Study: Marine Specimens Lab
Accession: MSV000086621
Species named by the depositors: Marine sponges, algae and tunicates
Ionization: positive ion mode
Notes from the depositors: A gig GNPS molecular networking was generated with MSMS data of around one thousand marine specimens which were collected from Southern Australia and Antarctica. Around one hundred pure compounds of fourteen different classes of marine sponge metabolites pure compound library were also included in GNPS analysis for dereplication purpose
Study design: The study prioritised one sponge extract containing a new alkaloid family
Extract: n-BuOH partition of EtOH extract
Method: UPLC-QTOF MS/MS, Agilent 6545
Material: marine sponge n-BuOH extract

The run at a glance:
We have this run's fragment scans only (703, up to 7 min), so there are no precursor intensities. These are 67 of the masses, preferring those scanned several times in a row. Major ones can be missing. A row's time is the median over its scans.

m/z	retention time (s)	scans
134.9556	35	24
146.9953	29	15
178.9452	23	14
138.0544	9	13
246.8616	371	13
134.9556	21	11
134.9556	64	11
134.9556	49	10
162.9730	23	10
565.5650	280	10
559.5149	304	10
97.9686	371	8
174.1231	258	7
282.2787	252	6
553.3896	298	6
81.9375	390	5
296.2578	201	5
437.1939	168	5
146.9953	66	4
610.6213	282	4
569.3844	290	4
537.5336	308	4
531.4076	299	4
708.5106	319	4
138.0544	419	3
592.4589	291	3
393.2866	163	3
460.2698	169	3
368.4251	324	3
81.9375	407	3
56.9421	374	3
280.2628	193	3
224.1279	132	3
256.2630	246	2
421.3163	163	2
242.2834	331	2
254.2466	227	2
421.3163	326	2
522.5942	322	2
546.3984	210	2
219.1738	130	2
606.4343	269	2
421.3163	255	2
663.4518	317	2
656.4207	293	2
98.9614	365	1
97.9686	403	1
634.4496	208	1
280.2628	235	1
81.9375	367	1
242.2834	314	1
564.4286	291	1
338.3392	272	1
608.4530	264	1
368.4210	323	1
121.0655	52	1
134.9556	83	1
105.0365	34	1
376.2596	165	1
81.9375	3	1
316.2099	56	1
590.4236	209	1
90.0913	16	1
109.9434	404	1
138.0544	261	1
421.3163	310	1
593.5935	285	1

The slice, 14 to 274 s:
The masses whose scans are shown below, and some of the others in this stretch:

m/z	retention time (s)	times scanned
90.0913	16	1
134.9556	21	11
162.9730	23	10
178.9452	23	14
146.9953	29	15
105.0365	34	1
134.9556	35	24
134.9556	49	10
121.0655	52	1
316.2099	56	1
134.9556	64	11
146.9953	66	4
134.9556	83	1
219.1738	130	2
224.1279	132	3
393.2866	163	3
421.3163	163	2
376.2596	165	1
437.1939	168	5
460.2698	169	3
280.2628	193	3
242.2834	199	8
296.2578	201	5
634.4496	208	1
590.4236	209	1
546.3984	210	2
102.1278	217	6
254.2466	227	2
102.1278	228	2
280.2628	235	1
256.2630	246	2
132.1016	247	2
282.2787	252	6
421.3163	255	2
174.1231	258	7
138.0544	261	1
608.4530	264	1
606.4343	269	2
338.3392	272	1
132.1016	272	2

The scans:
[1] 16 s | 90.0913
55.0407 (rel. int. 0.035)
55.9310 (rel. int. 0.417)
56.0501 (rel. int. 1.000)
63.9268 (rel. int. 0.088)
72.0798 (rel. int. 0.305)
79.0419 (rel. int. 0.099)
Ion C4H12NO+, likely [M+H]+ of C4H11NO; structure open.
Chance of each structure for C4H11NO [M+H]+:
Dimethylethanolamine, CN(C)CCO (0.44)
propan-2-yloxymethanamine, CC(C)OCN (0.09)
1-aminobutan-2-ol, CCC(O)CN (0.05)
not listed (0.42)
Assigned peaks:
72.0798: C4H10N+ loss of H2O
56.0501: C3H6N+

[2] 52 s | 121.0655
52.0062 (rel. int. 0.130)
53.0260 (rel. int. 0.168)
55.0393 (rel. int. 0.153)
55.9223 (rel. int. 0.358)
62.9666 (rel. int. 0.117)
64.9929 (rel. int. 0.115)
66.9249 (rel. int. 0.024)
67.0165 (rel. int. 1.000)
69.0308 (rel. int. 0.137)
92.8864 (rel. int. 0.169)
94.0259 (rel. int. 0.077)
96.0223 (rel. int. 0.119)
Ion formula probably C8H9O+. This scan alone may not settle the call. Some main peaks are unassigned, so the spectrum may be mixed.

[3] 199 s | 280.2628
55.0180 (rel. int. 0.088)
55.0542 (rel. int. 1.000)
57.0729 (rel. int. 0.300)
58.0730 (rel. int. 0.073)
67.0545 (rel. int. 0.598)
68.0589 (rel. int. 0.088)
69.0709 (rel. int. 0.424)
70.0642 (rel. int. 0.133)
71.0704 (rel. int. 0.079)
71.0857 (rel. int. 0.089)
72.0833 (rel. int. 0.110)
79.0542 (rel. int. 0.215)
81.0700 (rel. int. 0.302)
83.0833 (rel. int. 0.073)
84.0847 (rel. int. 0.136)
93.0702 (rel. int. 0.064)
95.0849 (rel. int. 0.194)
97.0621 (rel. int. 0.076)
Composition C18H34NO+; not identified further.
Assigned peaks:
95.0849: C7H11+
93.0702: C7H9+
81.0700: C6H9+
79.0542: C6H7+
71.0857: C5H11+
70.0642: C4H8N+
69.0709: C5H9+
67.0545: C5H7+
55.0542: C4H7+
55.0180: C3H3O+

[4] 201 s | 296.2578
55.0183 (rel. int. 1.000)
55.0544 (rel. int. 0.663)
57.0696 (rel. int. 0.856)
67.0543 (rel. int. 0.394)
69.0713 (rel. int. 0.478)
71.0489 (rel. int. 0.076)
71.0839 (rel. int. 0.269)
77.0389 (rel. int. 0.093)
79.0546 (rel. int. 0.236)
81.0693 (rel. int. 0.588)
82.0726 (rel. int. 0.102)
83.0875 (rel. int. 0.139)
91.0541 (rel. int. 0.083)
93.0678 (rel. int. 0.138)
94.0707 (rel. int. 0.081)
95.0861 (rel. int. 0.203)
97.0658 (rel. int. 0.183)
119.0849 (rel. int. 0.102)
Composition C18H34NO2+; not identified further.
Assigned peaks:
119.0849: C9H11+
97.0658: C6H9O+
95.0861: C7H11+
91.0541: C7H7+
81.0693: C6H9+
79.0546: C6H7+
77.0389: C6H5+
71.0839: C5H11+
71.0489: C4H7O+
69.0713: C5H9+
67.0543: C5H7+
57.0696: C4H9+
55.0544: C4H7+
55.0183: C3H3O+

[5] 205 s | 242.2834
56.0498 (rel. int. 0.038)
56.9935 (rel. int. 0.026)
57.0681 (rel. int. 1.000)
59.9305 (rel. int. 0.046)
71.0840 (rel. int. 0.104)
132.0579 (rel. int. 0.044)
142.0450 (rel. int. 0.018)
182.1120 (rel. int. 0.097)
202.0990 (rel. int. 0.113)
Composition C16H36N+; not identified further. This scan alone may not settle the call. Some main peaks are unassigned, so the spectrum may be mixed.

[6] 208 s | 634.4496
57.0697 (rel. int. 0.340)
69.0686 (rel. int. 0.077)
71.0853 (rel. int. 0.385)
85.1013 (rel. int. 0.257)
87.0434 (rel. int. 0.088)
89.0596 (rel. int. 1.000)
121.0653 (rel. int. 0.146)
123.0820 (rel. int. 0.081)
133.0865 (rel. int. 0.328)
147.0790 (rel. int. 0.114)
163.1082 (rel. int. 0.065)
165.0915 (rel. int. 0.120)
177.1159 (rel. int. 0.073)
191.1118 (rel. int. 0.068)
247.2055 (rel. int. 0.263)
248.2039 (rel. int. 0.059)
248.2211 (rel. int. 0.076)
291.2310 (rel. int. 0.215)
[M+NH4]+ of C33H60O10. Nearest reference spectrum Nonoxynol-9, CCCCCCCCCc1ccc(OCCOCCOCCOCCOCCOCCOCCOCCOCCO)cc1; the fit is partial, so an isomer is as likely. (Benzenoids / Phenol ethers).
Assigned peaks:
291.2310: C19H31O2+
247.2055: C17H27O+
165.0915: C10H13O2+
147.0790: C10H11O+
133.0865: C6H13O3+
121.0653: C8H9O+
89.0596: C4H9O2+
87.0434: C4H7O2+
85.1013: C6H13+
71.0853: C5H11+
57.0697: C4H9+

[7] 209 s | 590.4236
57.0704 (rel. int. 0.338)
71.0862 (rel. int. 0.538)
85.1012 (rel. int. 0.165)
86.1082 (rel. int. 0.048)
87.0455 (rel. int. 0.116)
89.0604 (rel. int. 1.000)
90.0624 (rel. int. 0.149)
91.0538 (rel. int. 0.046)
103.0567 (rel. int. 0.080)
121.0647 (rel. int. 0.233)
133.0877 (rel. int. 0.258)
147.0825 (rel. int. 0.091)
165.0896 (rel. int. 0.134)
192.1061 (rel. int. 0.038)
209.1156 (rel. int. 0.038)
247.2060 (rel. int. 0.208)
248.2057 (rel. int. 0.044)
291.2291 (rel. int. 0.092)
Composition C31H60NO9+; not identified further. Likely class: Phenol ethers.
Assigned peaks:
291.2291: C19H31O2+
247.2060: C17H27O+
165.0896: C10H13O2+
121.0647: C8H9O+
91.0538: C7H7+
87.0455: C4H7O2+
85.1012: C6H13+
71.0862: C5H11+
57.0704: C4H9+

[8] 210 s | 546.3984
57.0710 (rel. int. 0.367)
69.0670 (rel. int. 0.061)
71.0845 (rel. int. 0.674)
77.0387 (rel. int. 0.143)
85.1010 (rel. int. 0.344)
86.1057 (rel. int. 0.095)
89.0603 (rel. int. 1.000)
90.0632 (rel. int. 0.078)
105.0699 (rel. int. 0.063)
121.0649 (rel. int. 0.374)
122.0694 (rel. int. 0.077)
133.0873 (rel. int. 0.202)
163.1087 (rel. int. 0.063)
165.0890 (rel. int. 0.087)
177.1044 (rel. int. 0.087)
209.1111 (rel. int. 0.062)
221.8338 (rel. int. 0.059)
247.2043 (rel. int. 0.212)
Composition C29H56NO8+; not identified further.
Assigned peaks:
247.2043: C17H27O+
121.0649: C8H9O+
105.0699: C8H9+
85.1010: C6H13+
77.0387: C6H5+
71.0845: C5H11+
57.0710: C4H9+

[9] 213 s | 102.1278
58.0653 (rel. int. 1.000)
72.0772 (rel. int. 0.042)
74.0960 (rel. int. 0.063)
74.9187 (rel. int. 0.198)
Likely Triethylamine, CCN(CC)CC (C6H15N, [M+H]+). Likely class: Organonitrogen compounds.
Chance of each structure for C6H15N [M+H]+:
Triethylamine, CCN(CC)CC (0.80)
not listed (0.20)
Assigned peaks:
74.0960: C4H12N+ loss of C2H4
58.0653: C3H8N+ loss of C3H8

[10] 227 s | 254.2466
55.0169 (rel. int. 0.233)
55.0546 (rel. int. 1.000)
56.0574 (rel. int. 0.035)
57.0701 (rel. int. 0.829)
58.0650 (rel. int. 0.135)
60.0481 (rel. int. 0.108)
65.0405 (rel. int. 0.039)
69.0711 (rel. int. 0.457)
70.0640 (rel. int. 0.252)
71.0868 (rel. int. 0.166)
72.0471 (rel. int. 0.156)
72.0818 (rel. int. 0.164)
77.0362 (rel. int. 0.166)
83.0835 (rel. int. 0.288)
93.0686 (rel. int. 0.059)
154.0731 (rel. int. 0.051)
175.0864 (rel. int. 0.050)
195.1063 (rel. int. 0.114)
Ion C16H32NO+, likely [M+H]+ of C16H31NO; structure open.
Assigned peaks:
93.0686: C7H9+
72.0818: C4H10N+
71.0868: C5H11+
70.0640: C4H8N+
69.0711: C5H9+
58.0650: C3H8N+
57.0701: C4H9+
55.0546: C4H7+
55.0169: C3H3O+

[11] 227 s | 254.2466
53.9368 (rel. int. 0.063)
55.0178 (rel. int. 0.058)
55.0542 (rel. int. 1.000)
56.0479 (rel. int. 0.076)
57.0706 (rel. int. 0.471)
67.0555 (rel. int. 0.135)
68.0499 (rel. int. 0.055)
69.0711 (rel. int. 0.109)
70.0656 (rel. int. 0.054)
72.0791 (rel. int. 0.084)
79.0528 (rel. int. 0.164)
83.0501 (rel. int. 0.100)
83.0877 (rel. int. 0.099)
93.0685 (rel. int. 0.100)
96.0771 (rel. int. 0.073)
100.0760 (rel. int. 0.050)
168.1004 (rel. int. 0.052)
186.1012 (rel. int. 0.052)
Composition C16H32NO+; not identified further.
Assigned peaks:
100.0760: C5H10NO+
93.0685: C7H9+
83.0501: C5H7O+
79.0528: C6H7+
70.0656: C4H8N+
69.0711: C5H9+
68.0499: C4H6N+
67.0555: C5H7+
57.0706: C4H9+
56.0479: C3H6N+
55.0542: C4H7+
55.0178: C3H3O+

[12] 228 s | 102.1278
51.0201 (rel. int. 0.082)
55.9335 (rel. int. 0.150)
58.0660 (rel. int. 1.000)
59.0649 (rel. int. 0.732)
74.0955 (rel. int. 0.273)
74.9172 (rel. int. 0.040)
Likely Triethylamine, CCN(CC)CC (C6H15N, [M+H]+). Likely class: Organonitrogen compounds. This scan alone may not settle the call.
Chance of each structure for C6H15N [M+H]+:
Triethylamine, CCN(CC)CC (0.72)
not listed (0.28)
Assigned peaks:
74.0955: C4H12N+ loss of C2H4
58.0660: C3H8N+ loss of C3H8

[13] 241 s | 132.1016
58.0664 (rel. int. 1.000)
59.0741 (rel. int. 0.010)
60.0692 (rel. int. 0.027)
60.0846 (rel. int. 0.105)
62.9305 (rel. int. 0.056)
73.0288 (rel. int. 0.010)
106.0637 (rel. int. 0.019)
Ion C6H14NO2+, likely [M+H]+ of C6H13NO2; structure open.
Chance of each structure:
Alanine betaine, CC(C(=O)[O-])[N+](C)(C)C as [M+H]+ (0.14)
(2-methoxy-2-oxoethyl)-trimethylazanium, COC(=O)C[N+](C)(C)C as [M]+ (0.06)
Beta-alanine betaine, C[N+](C)(C)CCC(=O)[O-] as [M+H]+ (0.05)
(3-hydroxy-2-oxopropyl)-trimethylazanium, C[N+](C)(C)CC(=O)CO as [M]+ (0.03)
not listed (0.72)
Assigned peaks:
58.0664: C3H8N+ loss of C3H6O2

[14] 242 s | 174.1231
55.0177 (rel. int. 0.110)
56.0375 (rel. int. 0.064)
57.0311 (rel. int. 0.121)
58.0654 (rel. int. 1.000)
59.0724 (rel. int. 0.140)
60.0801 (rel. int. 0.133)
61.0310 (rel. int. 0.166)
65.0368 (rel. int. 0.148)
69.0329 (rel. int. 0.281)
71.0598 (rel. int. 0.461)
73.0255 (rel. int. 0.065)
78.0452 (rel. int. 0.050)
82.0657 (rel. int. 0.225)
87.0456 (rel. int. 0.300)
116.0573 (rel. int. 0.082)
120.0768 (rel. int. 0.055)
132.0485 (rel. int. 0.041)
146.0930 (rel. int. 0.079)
Ion formula probably C7H16N3O2+.
Assigned peaks:
146.0930: C5H12N3O2+ loss of C2H4
120.0768: C3H10N3O2+ loss of C4H6
82.0657: C5H8N+ loss of C2H8N2O2
71.0598: C3H7N2+
69.0329: C4H5O+
60.0801: C3H10N+
58.0654: C3H8N+
55.0177: C3H3O+

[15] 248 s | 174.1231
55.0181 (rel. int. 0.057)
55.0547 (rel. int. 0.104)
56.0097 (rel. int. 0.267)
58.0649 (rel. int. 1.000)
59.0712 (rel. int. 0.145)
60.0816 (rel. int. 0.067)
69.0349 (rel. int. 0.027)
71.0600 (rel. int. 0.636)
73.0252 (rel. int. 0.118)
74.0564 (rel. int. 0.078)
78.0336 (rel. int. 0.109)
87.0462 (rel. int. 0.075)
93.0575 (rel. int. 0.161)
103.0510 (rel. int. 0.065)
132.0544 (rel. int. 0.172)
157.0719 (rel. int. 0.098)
Ion formula probably C7H16N3O2+.
Assigned peaks:
103.0510: C3H7N2O2+ loss of C4H9N
78.0336: C5H4N+
71.0600: C3H7N2+
60.0816: C3H10N+
58.0649: C3H8N+
55.0547: C4H7+
55.0181: C3H3O+

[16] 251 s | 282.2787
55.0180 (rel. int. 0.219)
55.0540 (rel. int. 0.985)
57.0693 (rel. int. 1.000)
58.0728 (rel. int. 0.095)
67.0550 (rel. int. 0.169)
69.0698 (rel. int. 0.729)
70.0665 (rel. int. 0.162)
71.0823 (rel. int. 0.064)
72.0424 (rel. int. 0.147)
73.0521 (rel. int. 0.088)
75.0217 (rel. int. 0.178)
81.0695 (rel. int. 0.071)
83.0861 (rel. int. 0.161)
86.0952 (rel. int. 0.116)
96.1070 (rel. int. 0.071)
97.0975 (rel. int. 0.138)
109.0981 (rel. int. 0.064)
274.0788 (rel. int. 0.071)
Ion C18H36NO+, likely [M+H]+ of C18H35NO; structure open. Likely class: Fatty Acyls.
Assigned peaks:
86.0952: C5H12N+
83.0861: C6H11+
81.0695: C6H9+
70.0665: C4H8N+
69.0698: C5H9+
67.0550: C5H7+
57.0693: C4H9+
55.0540: C4H7+
55.0180: C3H3O+

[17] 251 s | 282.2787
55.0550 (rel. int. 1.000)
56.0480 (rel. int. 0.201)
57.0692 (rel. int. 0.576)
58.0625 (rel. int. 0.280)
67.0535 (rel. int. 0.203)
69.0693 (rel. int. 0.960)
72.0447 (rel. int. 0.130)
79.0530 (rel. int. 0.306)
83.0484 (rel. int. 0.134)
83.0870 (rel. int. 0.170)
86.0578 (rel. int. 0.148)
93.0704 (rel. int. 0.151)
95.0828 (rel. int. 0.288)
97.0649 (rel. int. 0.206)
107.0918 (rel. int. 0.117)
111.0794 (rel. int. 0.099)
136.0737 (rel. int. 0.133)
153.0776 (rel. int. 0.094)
Ion C18H36NO+, likely [M+H]+ of C18H35NO; structure open. Likely class: Fatty Acyls.
Assigned peaks:
111.0794: C7H11O+
97.0649: C6H9O+
93.0704: C7H9+
83.0484: C5H7O+
79.0530: C6H7+
72.0447: C3H6NO+
69.0693: C5H9+
67.0535: C5H7+
57.0692: C4H9+
56.0480: C3H6N+
55.0550: C4H7+

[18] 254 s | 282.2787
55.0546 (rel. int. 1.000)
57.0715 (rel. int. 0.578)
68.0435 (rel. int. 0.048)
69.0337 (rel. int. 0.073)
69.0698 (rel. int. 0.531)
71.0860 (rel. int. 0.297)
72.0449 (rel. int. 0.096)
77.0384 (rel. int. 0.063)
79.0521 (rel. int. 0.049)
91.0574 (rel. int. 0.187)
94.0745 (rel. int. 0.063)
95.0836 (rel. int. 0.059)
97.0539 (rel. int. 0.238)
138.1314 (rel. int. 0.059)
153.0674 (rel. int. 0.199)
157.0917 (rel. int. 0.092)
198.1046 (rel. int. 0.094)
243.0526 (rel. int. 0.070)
Composition C18H36NO+; not identified further. This scan alone may not settle the call.
Assigned peaks:
77.0384: C6H5+
72.0449: C3H6NO+
71.0860: C5H11+
69.0698: C5H9+
69.0337: C4H5O+
55.0546: C4H7+

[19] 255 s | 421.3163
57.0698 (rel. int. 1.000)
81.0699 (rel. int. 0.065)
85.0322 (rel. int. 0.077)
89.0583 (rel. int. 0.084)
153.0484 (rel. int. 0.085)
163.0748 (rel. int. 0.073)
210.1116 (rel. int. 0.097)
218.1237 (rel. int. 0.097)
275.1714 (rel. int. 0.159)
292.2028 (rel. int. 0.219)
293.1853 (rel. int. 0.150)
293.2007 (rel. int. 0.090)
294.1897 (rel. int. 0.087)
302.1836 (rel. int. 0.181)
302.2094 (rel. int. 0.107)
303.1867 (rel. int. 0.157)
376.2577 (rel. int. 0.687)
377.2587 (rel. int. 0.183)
Neutral losses: C2H7N to 376.2577. Fragments with one fitting formula: 89.0583 C4H9O2+, 81.0699 C6H9+, 57.0698 C4H9+. Formula: undetermined. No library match.

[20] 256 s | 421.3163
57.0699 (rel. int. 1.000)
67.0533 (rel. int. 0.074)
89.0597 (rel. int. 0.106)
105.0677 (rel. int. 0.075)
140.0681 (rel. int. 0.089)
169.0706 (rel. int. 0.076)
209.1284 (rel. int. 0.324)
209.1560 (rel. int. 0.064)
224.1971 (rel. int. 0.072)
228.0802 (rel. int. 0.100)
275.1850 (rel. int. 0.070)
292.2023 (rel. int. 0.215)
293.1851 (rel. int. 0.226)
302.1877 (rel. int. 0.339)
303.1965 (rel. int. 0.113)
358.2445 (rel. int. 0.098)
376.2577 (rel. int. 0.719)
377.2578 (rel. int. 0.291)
Neutral losses: C2H7N to 376.2577. Fragments with one fitting formula: 89.0597 C4H9O2+, 57.0699 C4H9+. Candidate ion formulas, none certain: C23H41N4O3+, score 0.20. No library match.

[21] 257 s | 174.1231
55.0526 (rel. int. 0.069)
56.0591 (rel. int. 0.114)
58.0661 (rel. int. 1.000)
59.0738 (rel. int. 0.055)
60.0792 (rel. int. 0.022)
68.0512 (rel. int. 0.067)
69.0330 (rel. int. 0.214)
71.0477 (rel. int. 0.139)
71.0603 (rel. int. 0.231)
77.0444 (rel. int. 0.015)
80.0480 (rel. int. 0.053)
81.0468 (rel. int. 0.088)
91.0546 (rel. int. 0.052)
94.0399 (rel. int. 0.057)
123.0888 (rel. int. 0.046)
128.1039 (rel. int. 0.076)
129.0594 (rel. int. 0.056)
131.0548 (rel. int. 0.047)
Ion formula probably C7H16N3O2+.
Assigned peaks:
94.0399: C4H4N3+
80.0480: C5H6N+
71.0603: C3H7N2+
69.0330: C4H5O+
58.0661: C3H8N+

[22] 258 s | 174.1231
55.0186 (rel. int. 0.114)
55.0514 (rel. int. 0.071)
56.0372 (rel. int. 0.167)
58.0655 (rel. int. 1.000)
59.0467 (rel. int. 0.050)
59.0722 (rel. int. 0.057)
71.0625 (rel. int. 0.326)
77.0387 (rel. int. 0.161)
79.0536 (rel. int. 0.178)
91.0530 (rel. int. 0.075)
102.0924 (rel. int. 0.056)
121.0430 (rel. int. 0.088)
Ion formula probably C7H16N3O2+. This scan alone may not settle the call.
Assigned peaks:
102.0924: C5H12NO+ loss of C2H4N2O
79.0536: C6H7+
77.0387: C6H5+
58.0655: C3H8N+
55.0186: C3H3O+

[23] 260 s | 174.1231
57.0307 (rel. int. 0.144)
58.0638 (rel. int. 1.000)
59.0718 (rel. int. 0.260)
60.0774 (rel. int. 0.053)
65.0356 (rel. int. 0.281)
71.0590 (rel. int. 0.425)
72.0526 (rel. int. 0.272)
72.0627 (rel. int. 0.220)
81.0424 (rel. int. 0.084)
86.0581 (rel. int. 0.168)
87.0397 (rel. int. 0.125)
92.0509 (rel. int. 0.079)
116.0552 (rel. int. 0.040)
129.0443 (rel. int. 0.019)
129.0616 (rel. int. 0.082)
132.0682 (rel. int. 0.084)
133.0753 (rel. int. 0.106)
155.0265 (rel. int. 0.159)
Ion C7H16N3O2+, likely [M+H]+ of C7H15N3O2; structure open. This scan alone may not settle the call.
Assigned peaks:
71.0590: C3H7N2+
58.0638: C3H8N+

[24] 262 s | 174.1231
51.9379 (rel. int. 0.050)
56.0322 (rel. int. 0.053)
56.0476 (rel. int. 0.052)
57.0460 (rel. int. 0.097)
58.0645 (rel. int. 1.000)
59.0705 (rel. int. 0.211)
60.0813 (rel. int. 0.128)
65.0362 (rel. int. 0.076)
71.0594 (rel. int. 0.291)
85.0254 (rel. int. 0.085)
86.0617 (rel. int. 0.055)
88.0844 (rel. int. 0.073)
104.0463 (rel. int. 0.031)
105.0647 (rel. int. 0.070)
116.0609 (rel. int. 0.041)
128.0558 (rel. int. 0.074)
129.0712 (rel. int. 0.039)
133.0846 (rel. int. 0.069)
Ion formula probably C7H16N3O2+.
Assigned peaks:
105.0647: C3H9N2O2+ loss of C4H7N
71.0594: C3H7N2+
60.0813: C3H10N+
58.0645: C3H8N+
57.0460: C2H5N2+

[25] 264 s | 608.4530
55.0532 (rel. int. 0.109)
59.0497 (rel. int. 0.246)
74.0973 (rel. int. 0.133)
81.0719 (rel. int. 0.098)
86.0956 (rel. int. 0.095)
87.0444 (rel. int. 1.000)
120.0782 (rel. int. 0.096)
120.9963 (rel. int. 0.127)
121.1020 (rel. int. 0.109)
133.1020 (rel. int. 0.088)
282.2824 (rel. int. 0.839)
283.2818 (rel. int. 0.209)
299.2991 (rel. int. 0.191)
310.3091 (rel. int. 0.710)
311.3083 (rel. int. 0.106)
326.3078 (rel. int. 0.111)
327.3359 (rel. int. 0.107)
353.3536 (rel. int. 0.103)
Fragments with one fitting formula: 133.1020 C10H13+, 121.1020 C9H13+, 87.0444 C4H7O2+, 86.0956 C5H12N+, 74.0973 C4H12N+, 59.0497 C3H7O+, 55.0532 C4H7+. Formula: undetermined. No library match.

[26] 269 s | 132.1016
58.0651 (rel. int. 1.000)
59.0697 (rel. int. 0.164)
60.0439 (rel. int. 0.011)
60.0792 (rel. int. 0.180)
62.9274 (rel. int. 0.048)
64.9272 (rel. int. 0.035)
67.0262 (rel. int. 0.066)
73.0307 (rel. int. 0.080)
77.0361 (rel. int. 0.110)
Composition C6H14NO2+; not identified further. This scan alone may not settle the call.
Chance of each structure:
Beta-alanine betaine, C[N+](C)(C)CCC(=O)[O-] as [M]+ (0.23)
Alanine betaine, CC(C(=O)[O-])[N+](C)(C)C as [M+H]+ (0.06)
(3-hydroxy-2-oxopropyl)-trimethylazanium, C[N+](C)(C)CC(=O)CO as [M]+ (0.05)
(2-methoxy-2-oxoethyl)-trimethylazanium, COC(=O)C[N+](C)(C)C as [M]+ (0.04)
not listed (0.62)
Assigned peaks:
58.0651: C3H8N+ loss of C3H6O2

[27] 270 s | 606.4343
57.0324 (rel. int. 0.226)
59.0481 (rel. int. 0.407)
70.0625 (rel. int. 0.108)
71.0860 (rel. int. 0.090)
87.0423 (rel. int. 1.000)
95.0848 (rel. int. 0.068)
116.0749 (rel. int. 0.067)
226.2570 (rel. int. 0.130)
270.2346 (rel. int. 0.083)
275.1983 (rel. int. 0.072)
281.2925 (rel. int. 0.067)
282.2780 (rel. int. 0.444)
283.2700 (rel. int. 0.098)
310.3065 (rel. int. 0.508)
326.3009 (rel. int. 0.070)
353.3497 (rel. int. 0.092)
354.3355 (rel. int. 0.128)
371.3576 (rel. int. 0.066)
Fragments with one fitting formula: 71.0860 C5H11+, 59.0481 C3H7O+, 57.0324 C3H5O+. Formula: undetermined. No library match.

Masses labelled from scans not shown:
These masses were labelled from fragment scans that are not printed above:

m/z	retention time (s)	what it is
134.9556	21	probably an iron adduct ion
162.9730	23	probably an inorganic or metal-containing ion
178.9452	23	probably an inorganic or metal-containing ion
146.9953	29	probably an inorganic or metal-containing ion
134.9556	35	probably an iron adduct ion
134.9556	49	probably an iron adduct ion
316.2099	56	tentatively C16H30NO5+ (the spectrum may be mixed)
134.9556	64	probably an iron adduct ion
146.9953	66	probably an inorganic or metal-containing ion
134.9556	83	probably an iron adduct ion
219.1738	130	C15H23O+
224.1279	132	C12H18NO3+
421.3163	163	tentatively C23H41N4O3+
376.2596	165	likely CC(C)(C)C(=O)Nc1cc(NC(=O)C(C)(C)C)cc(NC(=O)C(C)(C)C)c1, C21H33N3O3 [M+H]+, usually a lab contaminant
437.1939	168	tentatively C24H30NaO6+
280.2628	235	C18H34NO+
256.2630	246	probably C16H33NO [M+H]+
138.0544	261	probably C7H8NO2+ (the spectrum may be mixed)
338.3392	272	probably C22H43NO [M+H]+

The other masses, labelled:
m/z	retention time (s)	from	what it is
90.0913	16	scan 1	probably C4H11NO [M+H]+
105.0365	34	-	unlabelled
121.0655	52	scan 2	tentatively C8H9O+ (the spectrum may be mixed)
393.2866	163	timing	probably [M+NH4]+ of the molecule that gives 376.2596 (C21H33N3O3), usually a lab contaminant
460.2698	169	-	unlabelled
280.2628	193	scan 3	C18H34NO+
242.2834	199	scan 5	probably C16H36N+ (the spectrum may be mixed)
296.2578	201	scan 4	C18H34NO2+
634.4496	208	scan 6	tentatively Nonoxynol-9 or an isomer, C33H60O10 [M+NH4]+, usually a lab contaminant
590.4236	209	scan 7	C31H60NO9+
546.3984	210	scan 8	C29H56NO8+
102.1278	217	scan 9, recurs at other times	likely Triethylamine, C6H15N [M+H]+, usually a lab contaminant (perhaps background, or a peak's tail)
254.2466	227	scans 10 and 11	probably C16H31NO [M+H]+
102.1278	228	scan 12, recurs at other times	likely Triethylamine, C6H15N [M+H]+, usually a lab contaminant (perhaps background, or a peak's tail)
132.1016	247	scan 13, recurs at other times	probably C6H13NO2 [M+H]+ (perhaps background, or a peak's tail)
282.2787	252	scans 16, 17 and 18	probably C18H35NO [M+H]+
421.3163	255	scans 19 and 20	unlabelled
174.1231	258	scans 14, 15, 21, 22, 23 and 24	probably C7H15N3O2 [M+H]+
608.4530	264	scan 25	unlabelled
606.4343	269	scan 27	unlabelled
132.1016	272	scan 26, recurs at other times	probably C6H14NO2+ (perhaps background, or a peak's tail)

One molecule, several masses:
- At 165 s, 2 masses probably come from one molecule, likely CC(C)(C)C(=O)Nc1cc(NC(=O)C(C)(C)C)cc(NC(=O)C(C)(C)C)c1 (C21H33N3O3), usually a lab contaminant: 376.2596 [M+H]+ and 393.2866 [M+NH4]+.